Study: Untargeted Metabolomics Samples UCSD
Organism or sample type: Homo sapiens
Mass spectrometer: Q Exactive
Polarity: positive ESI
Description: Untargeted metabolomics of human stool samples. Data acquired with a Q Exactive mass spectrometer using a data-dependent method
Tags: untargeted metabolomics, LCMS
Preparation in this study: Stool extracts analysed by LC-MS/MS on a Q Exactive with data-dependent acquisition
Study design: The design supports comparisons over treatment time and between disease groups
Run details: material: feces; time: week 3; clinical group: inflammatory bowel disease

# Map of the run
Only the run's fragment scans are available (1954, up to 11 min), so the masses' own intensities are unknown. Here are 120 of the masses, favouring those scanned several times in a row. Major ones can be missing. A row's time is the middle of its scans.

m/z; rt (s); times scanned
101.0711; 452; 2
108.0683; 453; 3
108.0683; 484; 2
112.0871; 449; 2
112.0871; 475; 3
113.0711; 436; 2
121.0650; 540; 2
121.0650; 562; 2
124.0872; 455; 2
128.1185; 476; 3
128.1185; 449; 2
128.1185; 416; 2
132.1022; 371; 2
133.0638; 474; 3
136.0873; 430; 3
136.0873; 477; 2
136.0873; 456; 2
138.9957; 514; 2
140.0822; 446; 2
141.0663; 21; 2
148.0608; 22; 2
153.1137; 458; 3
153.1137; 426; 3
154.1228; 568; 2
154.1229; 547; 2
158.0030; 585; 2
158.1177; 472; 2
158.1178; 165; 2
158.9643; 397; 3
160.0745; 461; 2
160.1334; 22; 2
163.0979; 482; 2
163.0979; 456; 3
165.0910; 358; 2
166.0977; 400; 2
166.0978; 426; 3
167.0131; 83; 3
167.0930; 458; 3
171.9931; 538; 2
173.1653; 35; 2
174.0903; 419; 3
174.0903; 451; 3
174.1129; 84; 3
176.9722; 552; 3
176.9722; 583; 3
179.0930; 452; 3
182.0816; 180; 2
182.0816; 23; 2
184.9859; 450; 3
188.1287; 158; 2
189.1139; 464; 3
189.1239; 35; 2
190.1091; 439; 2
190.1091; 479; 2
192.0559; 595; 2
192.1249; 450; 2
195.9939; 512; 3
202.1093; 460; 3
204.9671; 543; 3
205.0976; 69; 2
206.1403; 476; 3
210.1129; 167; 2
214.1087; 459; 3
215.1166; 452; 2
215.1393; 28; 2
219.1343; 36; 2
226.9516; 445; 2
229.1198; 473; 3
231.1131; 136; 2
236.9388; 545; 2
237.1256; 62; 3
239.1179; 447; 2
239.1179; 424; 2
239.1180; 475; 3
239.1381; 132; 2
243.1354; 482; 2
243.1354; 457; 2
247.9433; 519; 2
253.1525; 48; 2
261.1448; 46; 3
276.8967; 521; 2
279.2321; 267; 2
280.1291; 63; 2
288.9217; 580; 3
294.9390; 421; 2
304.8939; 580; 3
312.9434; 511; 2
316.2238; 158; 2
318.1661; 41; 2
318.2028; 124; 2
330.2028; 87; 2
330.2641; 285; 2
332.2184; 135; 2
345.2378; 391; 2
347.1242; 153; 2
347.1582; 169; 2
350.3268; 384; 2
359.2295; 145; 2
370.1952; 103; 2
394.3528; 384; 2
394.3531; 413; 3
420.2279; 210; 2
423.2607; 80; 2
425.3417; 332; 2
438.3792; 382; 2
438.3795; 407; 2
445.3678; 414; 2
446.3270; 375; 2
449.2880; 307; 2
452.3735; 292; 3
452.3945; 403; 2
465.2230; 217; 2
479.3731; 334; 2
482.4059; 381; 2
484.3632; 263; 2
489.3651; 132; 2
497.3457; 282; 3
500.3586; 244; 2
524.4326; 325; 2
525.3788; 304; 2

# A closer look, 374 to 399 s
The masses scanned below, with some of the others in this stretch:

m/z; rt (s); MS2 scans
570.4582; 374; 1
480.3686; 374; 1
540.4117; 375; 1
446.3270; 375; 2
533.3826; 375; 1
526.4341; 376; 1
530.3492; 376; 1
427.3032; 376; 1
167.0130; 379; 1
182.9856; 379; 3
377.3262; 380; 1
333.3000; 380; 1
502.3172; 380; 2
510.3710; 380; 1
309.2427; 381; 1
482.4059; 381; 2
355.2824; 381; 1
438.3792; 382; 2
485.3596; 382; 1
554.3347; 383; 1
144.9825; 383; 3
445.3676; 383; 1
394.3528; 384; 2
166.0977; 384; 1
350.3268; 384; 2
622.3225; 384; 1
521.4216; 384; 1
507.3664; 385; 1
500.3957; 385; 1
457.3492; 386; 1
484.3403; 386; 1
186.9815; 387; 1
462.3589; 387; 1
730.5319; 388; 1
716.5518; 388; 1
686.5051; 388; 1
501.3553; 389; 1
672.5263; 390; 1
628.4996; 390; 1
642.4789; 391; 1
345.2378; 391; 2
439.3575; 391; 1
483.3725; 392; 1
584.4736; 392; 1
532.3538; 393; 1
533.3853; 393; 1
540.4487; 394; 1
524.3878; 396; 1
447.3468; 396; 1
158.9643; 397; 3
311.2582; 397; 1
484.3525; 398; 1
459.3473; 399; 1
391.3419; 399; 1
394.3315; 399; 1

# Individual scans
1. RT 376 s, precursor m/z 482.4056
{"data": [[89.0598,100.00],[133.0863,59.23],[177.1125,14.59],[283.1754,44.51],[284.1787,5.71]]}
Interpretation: Likely formula C25H52O7 ([M+NH4]+, ion C25H56NO7+). (p = 0.88).
Peaks: m/z 283.1754 C12H27O7+
Ranked candidates for C25H52O7 [M+NH4]+: CCCCCCCCCCCCCOCCOCCOCCOCCOCCOCCO, p=0.27; CCCCCCCCCCCC(C)OCCOCCOCCOCCOCCOCCO (in silico), p=0.08; none of these, p=0.65

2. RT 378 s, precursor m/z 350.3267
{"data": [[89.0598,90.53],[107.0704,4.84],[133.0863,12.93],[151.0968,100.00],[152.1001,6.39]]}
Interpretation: [M+NH4]+ of C19H40O4; a weak lead is 2-[2-(2-tridecoxyethoxy)ethoxy]ethanol, CCCCCCCCCCCCCOCCOCCOCCO or something close to it. (p = 0.50).
Peaks: m/z 151.0968 C6H15O4+; m/z 107.0704 C4H11O3+

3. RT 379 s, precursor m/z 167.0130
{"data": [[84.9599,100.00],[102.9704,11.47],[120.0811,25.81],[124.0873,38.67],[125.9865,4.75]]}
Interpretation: Reads as calcium adduct ion (CaC5H7N2O2+). (p = 0.89)

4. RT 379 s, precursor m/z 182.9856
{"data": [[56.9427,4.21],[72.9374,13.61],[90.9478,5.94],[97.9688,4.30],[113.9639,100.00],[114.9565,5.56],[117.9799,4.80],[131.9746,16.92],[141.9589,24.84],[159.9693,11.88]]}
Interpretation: Likely inorganic or metal-containing ion. (p = 0.80)

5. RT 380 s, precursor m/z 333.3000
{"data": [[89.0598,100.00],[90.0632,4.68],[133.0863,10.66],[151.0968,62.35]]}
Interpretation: Elutes with scan 2, and together they fit one molecule, C19H40O4, as [M+NH4]+ there and [M+H]+ here. Likely 2-[2-(2-tridecoxyethoxy)ethoxy]ethanol, CCCCCCCCCCCCCOCCOCCOCCO or a close isomer (C19H40O4, [M+H]+). (p = 0.70).
Peaks: m/z 151.0968 C6H15O4+

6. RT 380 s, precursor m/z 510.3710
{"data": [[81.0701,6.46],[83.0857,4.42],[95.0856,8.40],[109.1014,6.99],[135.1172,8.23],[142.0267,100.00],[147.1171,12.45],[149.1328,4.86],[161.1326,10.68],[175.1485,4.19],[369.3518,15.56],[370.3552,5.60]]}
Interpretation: [M+H]+ of C29H52NO4P; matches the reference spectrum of CC(C)CCCC(C)C1CCC2C3CC=C4CC(OP(=O)(O)OCCN)CCC4(C)C3CCC12C.
Peaks: m/z 369.3518 C27H45+ (*C1CCC2(C)C(=CCC3C2CCC2(C)C(C(C)CCCC(C)C)CCC32)C1); m/z 175.1485 C13H19+; m/z 161.1326 C12H17+; m/z 149.1328 C11H17+; m/z 147.1171 C11H15+; m/z 142.0267 C2H9NO4P+; m/z 135.1172 C10H15+; m/z 109.1014 C8H13+; m/z 95.0856 C7H11+; m/z 83.0857 C6H11+; m/z 81.0701 C6H9+

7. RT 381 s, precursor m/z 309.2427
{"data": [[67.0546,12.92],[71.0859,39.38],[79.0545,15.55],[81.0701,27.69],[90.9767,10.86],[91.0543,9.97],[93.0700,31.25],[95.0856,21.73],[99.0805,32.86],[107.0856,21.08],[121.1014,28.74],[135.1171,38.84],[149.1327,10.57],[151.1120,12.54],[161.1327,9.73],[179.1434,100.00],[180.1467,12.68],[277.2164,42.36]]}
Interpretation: A weak lead: FA 18:3;O methyl ester, C19H32O3, [M+H]+. (p = 0.65).
Peaks: m/z 277.2164 C18H29O2+; m/z 179.1434 C12H19O+; m/z 161.1327 C12H17+; m/z 151.1120 C10H15O+; m/z 149.1327 C11H17+; m/z 135.1171 C10H15+; m/z 121.1014 C9H13+; m/z 107.0856 C8H11+; m/z 99.0805 C6H11O+; m/z 95.0856 C7H11+; m/z 93.0700 C7H9+; m/z 91.0543 C7H7+; m/z 81.0701 C6H9+; m/z 79.0545 C6H7+; m/z 71.0859 C5H11+; m/z 67.0546 C5H7+

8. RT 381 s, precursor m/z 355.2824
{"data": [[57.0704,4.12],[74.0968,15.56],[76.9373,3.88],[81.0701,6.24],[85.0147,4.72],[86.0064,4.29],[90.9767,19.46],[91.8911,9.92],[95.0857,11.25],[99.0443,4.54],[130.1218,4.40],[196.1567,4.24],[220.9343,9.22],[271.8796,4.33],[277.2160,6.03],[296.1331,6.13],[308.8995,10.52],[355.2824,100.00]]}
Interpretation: Appears at about the same time as scan 5, and the two masses fit one molecule, C19H40O4, as [M+H]+ there and [M+Na]+ here. So this ion is probably C19H40NaO4+.

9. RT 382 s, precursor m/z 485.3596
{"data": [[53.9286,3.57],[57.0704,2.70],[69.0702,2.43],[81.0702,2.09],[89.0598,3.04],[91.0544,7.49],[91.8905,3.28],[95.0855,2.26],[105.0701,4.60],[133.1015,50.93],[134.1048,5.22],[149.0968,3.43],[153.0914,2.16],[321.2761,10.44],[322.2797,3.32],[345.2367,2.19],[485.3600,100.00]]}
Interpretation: Ion formula probably C29H50NaO4+. This ion alone may not settle the call. (p = 0.71).
Peaks: m/z 485.3600 precursor; m/z 321.2761 C19H38NaO2+; m/z 153.0914 C9H13O2+; m/z 149.0968 C10H13O+; m/z 133.1015 C10H13+; m/z 105.0701 C8H9+; m/z 95.0855 C7H11+; m/z 91.0544 C7H7+; m/z 81.0702 C6H9+; m/z 69.0702 C5H9+; m/z 57.0704 C4H9+

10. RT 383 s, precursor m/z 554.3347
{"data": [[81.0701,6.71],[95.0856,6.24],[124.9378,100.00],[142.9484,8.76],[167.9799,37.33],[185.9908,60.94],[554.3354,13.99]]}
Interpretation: Comes out with scan 6, and together they fit one molecule, C29H52NO4P, as [M+H]+ there and [M+2Na-H]+ here. From this scan alone: Low-mass fragments fit 95.0856 C7H11+, 81.0701 C6H9+.

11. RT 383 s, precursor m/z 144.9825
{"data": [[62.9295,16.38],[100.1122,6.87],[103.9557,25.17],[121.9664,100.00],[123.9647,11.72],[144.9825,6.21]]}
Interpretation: Likely inorganic or metal-containing ion. (p = 0.80)

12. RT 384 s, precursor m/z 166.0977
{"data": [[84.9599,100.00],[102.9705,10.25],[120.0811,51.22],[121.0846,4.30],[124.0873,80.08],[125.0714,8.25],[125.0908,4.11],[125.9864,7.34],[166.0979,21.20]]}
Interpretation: Likely formula C8H11N3O ([M+H]+, ion C8H12N3O+).

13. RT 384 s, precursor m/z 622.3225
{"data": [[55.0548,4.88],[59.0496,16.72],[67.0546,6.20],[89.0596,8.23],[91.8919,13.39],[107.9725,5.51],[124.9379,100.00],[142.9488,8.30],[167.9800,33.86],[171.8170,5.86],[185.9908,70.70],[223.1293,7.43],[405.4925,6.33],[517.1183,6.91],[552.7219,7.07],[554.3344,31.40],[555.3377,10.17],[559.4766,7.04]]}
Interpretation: Low-mass fragments fit 89.0596 C4H9O2+, 67.0546 C5H7+, 59.0496 C3H7O+.

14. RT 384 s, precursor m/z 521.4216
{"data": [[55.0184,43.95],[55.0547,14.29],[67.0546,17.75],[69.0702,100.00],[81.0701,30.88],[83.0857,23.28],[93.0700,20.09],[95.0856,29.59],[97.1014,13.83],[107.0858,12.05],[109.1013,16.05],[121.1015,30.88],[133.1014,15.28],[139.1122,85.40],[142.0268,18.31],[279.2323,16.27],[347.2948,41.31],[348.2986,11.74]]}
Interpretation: Likely formula C32H56O5 ([M+H]+, ion C32H57O5+). (p = 0.70).
Peaks: m/z 347.2948 C23H39O2+; m/z 279.2323 C18H31O2+; m/z 142.0268 C6H6O4+•; m/z 139.1122 C9H15O+; m/z 133.1014 C10H13+; m/z 121.1015 C9H13+; m/z 109.1013 C8H13+; m/z 107.0858 C8H11+; m/z 97.1014 C7H13+; m/z 95.0856 C7H11+; m/z 93.0700 C7H9+; m/z 83.0857 C6H11+; m/z 81.0701 C6H9+; m/z 69.0702 C5H9+; m/z 67.0546 C5H7+; m/z 55.0547 C4H7+; m/z 55.0184 C3H3O+

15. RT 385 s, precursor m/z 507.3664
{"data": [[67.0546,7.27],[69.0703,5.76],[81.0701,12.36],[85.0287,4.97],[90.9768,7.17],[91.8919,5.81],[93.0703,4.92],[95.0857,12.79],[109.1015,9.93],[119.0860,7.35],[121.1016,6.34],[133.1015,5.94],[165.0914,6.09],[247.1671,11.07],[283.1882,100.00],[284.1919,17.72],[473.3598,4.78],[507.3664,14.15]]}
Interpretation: Ion formula probably C28H52NaO6+. (p = 0.59).
Peaks: m/z 507.3664 precursor; m/z 283.1882 C14H28NaO4+; m/z 247.1671 C14H24NaO2+; m/z 165.0914 C10H13O2+; m/z 133.1015 C10H13+; m/z 121.1016 C9H13+; m/z 119.0860 C9H11+; m/z 109.1015 C8H13+; m/z 95.0857 C7H11+; m/z 93.0703 C7H9+; m/z 85.0287 C4H5O2+; m/z 81.0701 C6H9+; m/z 69.0703 C5H9+; m/z 67.0546 C5H7+

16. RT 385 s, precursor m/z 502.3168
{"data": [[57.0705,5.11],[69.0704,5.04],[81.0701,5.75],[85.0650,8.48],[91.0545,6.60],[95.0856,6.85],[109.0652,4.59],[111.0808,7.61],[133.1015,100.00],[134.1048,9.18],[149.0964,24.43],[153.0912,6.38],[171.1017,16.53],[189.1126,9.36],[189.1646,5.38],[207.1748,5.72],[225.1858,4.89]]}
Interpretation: Ion formula C29H44NO6+; adduct and structure open. (p = 1.00).
Peaks: m/z 225.1858 C14H25O2+; m/z 207.1748 C14H23O+; m/z 189.1646 C14H21+; m/z 189.1126 C9H17O4+; m/z 171.1017 C9H15O3+; m/z 153.0912 C9H13O2+; m/z 149.0964 C10H13O+; m/z 133.1015 C10H13+; m/z 111.0808 C7H11O+; m/z 109.0652 C7H9O+; m/z 95.0856 C7H11+; m/z 91.0545 C7H7+; m/z 85.0650 C5H9O+; m/z 81.0701 C6H9+; m/z 69.0704 C5H9+; m/z 57.0705 C4H9+

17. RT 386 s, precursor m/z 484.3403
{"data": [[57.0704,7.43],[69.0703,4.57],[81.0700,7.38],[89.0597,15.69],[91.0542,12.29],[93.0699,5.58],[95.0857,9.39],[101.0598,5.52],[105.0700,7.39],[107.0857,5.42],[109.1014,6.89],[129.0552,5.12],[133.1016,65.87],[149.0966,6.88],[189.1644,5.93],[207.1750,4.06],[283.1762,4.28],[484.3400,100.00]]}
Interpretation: Likely formula C28H47NO4 ([M+Na]+, ion C28H47NNaO4+). (p = 0.92). Likely class: Carboxylic acids and derivatives. This ion alone may not settle the call.
Peaks: m/z 484.3400 precursor; m/z 207.1750 C14H23O+; m/z 189.1644 C14H21+; m/z 149.0966 C10H13O+; m/z 133.1016 C10H13+; m/z 129.0552 C6H9O3+; m/z 109.1014 C8H13+; m/z 107.0857 C8H11+; m/z 105.0700 C8H9+; m/z 101.0598 C5H9O2+; m/z 95.0857 C7H11+; m/z 93.0699 C7H9+; m/z 91.0542 C7H7+; m/z 81.0700 C6H9+; m/z 69.0703 C5H9+; m/z 57.0704 C4H9+

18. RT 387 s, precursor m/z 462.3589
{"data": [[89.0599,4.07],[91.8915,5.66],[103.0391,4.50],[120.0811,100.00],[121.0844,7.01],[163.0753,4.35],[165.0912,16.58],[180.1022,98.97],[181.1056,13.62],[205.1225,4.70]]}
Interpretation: Elutes with scan 17, and together they fit one molecule, C28H47NO4, as [M+Na]+ there and [M+H]+ here. So this ion is probably C28H48NO4+.
Peaks: m/z 205.1225 C13H17O2+; m/z 180.1022 C10H14NO2+; m/z 165.0912 C10H13O2+; m/z 163.0753 C10H11O2+; m/z 120.0811 C8H10N+; m/z 103.0391 C4H7O3+
Ranked candidates for C28H47NO4 [M+H]+: CCCCCCC(O)CCCCCCCCCCC(=O)NC(Cc1ccccc1)C(=O)OC (in silico), p=0.13; CCCCCCCCCCCCCCCC(O)CC(=O)NC(Cc1ccccc1)C(=O)OC (in silico), p=0.05; none of these, p=0.82

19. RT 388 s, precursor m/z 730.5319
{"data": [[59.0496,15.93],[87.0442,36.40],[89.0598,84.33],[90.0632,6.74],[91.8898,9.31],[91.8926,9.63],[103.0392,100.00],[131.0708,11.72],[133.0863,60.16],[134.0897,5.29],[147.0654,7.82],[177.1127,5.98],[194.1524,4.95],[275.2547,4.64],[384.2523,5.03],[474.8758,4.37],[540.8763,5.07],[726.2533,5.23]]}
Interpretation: Likely formula C36H72O13 ([M+NH4]+, ion C36H76NO13+). (p = 0.96). Likely class: Carboxylic acids and derivatives.
Peaks: m/z 177.1127 C8H17O4+; m/z 147.0654 C6H11O4+; m/z 133.0863 C6H13O3+; m/z 131.0708 C6H11O3+; m/z 103.0392 C4H7O3+; m/z 89.0598 C4H9O2+; m/z 87.0442 C4H7O2+; m/z 59.0496 C3H7O+
Ranked candidates for C36H72O13 [M+NH4]+: CCCCCCCCCCOCCOCCOCCOCCOCCOCCOCCOCCOCCOCCOCC(=O)OC(C)(C)C, p=0.13; CCCCCCCCCCCCCCOC(=O)COCCOCCOCCOCCOCCOCCOCCOCCOCCOCCO (in silico), p=0.09; CCCCCCCCCCCCCCOCCOCCOCCOCCOCCOCCOCCOCCOCCOCCOCC(=O)O, p=0.08; none of these, p=0.70

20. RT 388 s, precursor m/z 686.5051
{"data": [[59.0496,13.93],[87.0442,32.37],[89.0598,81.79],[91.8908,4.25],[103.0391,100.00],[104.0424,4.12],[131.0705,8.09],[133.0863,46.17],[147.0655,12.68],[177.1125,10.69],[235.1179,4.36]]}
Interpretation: Likely formula C34H68O12 ([M+NH4]+, ion C34H72NO12+). (p = 0.98).
Peaks: m/z 235.1179 C10H19O6+; m/z 177.1125 C8H17O4+; m/z 147.0655 C6H11O4+; m/z 133.0863 C6H13O3+; m/z 131.0705 C6H11O3+; m/z 103.0391 C4H7O3+; m/z 89.0598 C4H9O2+; m/z 87.0442 C4H7O2+; m/z 59.0496 C3H7O+
Ranked candidates for C34H68O12 [M+NH4]+: CCCCCCCCCCCCCCOCCOCCOCCOCCOCCOCCOCCOCCOCCOCC(=O)O, p=0.11; CCCCCCCCCCOCCOCCOCCOCCOCCOCCOCCOCCOCCOCC(=O)OC(C)(C)C, p=0.07; CCCCCCCCCCCCCCOC(=O)COCCOCCOCCOCCOCCOCCOCCOCCOCCO (in silico), p=0.05; none of these, p=0.77

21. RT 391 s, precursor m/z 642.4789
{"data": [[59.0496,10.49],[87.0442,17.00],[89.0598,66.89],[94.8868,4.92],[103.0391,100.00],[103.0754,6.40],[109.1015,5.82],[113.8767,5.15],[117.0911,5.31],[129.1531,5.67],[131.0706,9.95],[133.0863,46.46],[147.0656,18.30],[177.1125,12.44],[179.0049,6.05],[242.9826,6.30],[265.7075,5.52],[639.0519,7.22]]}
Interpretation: Likely formula C32H64O11 ([M+NH4]+, ion C32H68NO11+). (p = 0.97).
Peaks: m/z 177.1125 C8H17O4+; m/z 147.0656 C6H11O4+; m/z 133.0863 C6H13O3+; m/z 131.0706 C6H11O3+; m/z 117.0911 C6H13O2+; m/z 109.1015 C8H13+; m/z 103.0754 C5H11O2+; m/z 103.0391 C4H7O3+; m/z 89.0598 C4H9O2+; m/z 87.0442 C4H7O2+; m/z 59.0496 C3H7O+
Ranked candidates for C32H64O11 [M+NH4]+: CCCCCCCCCCCCCCOCCOCCOCCOCCOCCOCCOCCOCCOCC(=O)O, p=0.18; CCCCCCCCCCOCCOCCOCCOCCOCCOCCOCCOCCOCC(=O)OC(C)(C)C, p=0.04; none of these, p=0.78

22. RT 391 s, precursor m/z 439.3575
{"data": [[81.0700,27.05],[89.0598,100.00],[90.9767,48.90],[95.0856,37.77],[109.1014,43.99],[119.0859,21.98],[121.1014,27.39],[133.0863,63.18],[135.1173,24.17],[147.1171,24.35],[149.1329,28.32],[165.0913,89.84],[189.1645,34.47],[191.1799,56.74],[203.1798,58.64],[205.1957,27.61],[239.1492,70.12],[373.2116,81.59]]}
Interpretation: Ion formula C30H47O2+; adduct and structure open. (p = 1.00).
Peaks: m/z 205.1957 C15H25+; m/z 203.1798 C15H23+; m/z 191.1799 C14H23+; m/z 189.1645 C14H21+; m/z 165.0913 C10H13O2+; m/z 149.1329 C11H17+; m/z 147.1171 C11H15+; m/z 135.1173 C10H15+; m/z 121.1014 C9H13+; m/z 119.0859 C9H11+; m/z 109.1014 C8H13+; m/z 95.0856 C7H11+; m/z 81.0700 C6H9+
Ranked candidates: Oleanolic acid, CC1(C)CCC2(C(=O)O)CCC3(C)C(=CCC4C5(C)CCC(O)C(C)(C)C5CCC43C)C2C1 as [M+H-H2O]+, p=0.15; CC1(C)CCC2(C(=O)O)CCC3(C)C(=CCC4C5(C)CC=CC(C)(C)C5CCC43C)C2C1 as [M+H]+, p=0.08; Ursolic acid (Malol), CC1CC(C(=O)O)C2CCC3(C)C(=CCC4C5(C)CCC(O)C(C)(C)C5CCC43C)C2C1C as [M+H-H2O]+, p=0.06; Betulinic Acid, C=C(C)C1CCC2(C(=O)O)CCC3(C)C(CCC4C5(C)CCC(O)C(C)(C)C5CCC43C)C12 as [M+H-H2O]+, p=0.06; CC1CCC2(C(=O)O)CCC3(C)C(=CCC4C5(C)CC=CC(C)(C)C5CCC43C)C2C1C as [M+H]+, p=0.04; none of these, p=0.61

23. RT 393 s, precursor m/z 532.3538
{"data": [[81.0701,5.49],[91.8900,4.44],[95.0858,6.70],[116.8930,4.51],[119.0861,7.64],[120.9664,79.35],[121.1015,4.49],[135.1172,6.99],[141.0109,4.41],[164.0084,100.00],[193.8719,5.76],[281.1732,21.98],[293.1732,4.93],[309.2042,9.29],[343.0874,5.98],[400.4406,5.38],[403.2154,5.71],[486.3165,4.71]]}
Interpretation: Low-mass fragments fit 135.1172 C10H15+, 119.0861 C9H11+, 95.0858 C7H11+, 81.0701 C6H9+.

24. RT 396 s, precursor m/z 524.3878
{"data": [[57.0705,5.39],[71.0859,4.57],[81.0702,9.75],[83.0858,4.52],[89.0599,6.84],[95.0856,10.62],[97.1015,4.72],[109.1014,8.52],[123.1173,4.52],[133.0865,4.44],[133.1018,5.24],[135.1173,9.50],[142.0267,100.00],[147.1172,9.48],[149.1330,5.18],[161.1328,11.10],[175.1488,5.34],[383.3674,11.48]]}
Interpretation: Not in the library, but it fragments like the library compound (CCC(CCC(C)C1CCC2C3CC=C4CC(OP(=O)(O)OCCN)CCC4(C)C3CCC12C)C(C)C) offset by -14.0157 = -CH2. (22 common, 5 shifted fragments) That gives C30H54NO4P ([M+H]+). Reads as one CH2 fewer (demethylated form or lower homolog). The scaffold is a hypothesis.
Peaks: m/z 383.3674 C28H47+; m/z 175.1488 C13H19+; m/z 161.1328 C12H17+; m/z 149.1330 C11H17+; m/z 147.1172 C11H15+; m/z 142.0267 C2H9NO4P+; m/z 135.1173 C10H15+; m/z 133.1018 C10H13+; m/z 123.1173 C9H15+; m/z 109.1014 C8H13+; m/z 97.1015 C7H13+; m/z 95.0856 C7H11+; m/z 83.0858 C6H11+; m/z 81.0702 C6H9+; m/z 71.0859 C5H11+; m/z 57.0705 C4H9+

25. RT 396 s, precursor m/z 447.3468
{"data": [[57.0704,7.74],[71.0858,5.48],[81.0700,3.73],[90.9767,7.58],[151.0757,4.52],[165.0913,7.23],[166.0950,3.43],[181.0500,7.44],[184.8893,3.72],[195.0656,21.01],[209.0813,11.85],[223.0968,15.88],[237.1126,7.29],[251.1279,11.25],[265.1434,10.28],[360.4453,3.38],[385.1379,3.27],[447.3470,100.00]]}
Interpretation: Ion formula C28H47O4+; adduct and structure open. (p = 0.93).
Peaks: m/z 447.3470 precursor; m/z 265.1434 C15H21O4+; m/z 251.1279 C14H19O4+; m/z 237.1126 C13H17O4+; m/z 223.0968 C12H15O4+; m/z 209.0813 C11H13O4+; m/z 195.0656 C10H11O4+; m/z 181.0500 C9H9O4+; m/z 165.0913 C10H13O2+; m/z 151.0757 C9H11O2+; m/z 81.0700 C6H9+; m/z 71.0858 C5H11+; m/z 57.0704 C4H9+

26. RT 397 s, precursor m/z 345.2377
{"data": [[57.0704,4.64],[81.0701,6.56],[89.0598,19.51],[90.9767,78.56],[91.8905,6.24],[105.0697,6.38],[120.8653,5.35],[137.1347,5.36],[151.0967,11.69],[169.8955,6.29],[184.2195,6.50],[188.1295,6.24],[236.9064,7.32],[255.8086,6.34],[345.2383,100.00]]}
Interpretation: Low-mass fragments fit 151.0967 C6H15O4+, 105.0697 C8H9+, 89.0598 C4H9O2+, 81.0701 C6H9+, 57.0704 C4H9+. Possible markers: 89.0598 (polyethylene glycol unit).

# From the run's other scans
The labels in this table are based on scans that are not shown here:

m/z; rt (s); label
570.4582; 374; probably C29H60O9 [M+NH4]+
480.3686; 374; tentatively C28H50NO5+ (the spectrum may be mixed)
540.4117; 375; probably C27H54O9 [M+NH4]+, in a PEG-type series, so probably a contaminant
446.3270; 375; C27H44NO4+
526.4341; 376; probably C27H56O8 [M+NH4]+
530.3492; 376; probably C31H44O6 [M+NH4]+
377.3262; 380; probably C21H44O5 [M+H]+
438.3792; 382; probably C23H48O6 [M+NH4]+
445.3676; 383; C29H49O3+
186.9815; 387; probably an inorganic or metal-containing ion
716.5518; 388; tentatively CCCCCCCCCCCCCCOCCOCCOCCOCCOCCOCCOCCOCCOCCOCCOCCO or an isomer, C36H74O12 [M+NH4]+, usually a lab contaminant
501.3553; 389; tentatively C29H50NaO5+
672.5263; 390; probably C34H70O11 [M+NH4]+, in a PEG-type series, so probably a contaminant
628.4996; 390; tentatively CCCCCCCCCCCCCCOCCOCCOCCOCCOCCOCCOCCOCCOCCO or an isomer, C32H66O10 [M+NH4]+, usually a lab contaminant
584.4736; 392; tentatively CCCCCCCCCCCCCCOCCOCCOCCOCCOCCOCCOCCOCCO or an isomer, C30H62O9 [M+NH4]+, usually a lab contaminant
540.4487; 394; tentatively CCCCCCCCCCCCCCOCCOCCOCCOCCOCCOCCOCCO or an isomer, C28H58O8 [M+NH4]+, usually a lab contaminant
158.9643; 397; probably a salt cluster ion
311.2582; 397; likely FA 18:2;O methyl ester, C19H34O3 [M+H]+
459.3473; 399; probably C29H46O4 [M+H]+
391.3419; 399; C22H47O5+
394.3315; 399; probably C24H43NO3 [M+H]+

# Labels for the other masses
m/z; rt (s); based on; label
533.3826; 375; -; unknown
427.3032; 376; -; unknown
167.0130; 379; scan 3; probably a calcium adduct ion
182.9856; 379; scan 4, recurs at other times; probably an inorganic or metal-containing ion (perhaps background, or a peak's tail)
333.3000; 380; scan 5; likely 2-[2-(2-tridecoxyethoxy)ethoxy]ethanol or an isomer, C19H40O4 [M+H]+, usually a lab contaminant
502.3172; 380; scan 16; C29H44NO6+
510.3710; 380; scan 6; putatively CC(C)CCCC(C)C1CCC2C3CC=C4CC(OP(=O)(O)OCCN)CCC4(C)C3CCC12C, C29H52NO4P [M+H]+
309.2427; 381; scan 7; tentatively FA 18:3;O methyl ester, C19H32O3 [M+H]+
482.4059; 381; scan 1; probably C25H52O7 [M+NH4]+
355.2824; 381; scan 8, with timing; probably [M+Na]+ of the molecule that gives 333.3000 (likely 2-[2-(2-tridecoxyethoxy)ethoxy]ethanol or an isomer), usually a lab contaminant
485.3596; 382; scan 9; tentatively C29H50NaO4+
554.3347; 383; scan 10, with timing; probably [M+2Na-H]+ of the molecule that gives 510.3710 (C29H52NO4P)
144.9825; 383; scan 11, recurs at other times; probably an inorganic or metal-containing ion (perhaps background, or a peak's tail)
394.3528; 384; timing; probably [M+NH4]+ of the molecule that gives 377.3262 (C21H44O5)
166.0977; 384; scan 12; probably C8H11N3O [M+H]+
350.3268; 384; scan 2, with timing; probably [M+NH4]+ of the molecule that gives 333.3000 (likely 2-[2-(2-tridecoxyethoxy)ethoxy]ethanol or an isomer), usually a lab contaminant
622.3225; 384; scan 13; unknown
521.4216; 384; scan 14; probably C32H56O5 [M+H]+
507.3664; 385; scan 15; tentatively C28H52NaO6+
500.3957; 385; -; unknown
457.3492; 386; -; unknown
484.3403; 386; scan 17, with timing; probably [M+Na]+ of the molecule that gives 462.3589 (C28H47NO4)
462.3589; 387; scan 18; probably C28H47NO4 [M+H]+
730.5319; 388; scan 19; probably C36H72O13 [M+NH4]+
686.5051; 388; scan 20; probably C34H68O12 [M+NH4]+
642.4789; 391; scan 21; probably C32H64O11 [M+NH4]+
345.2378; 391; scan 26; unknown
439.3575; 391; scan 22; C30H47O2+
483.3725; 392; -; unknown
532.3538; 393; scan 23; unknown
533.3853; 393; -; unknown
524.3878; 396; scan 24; probably C30H54NO4P [M+H]+
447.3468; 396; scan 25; C28H47O4+
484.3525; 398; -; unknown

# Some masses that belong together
- At 380 s, 2 masses probably come from one molecule, C21H44O5: 377.3262 [M+H]+ and 394.3528 [M+NH4]+.
- At 380 s, 3 masses probably come from one molecule, likely 2-[2-(2-tridecoxyethoxy)ethoxy]ethanol or an isomer (C19H40O4), usually a lab contaminant: 333.3000 [M+H]+, 355.2824 [M+Na]+ and 350.3268 [M+NH4]+.
- At 380 s, 2 masses probably come from one molecule, putatively CC(C)CCCC(C)C1CCC2C3CC=C4CC(OP(=O)(O)OCCN)CCC4(C)C3CCC12C (C29H52NO4P): 510.3710 [M+H]+ and 554.3347 [M+2Na-H]+.
- At 387 s, 2 masses probably come from one molecule, C28H47NO4: 462.3589 [M+H]+ and 484.3403 [M+Na]+.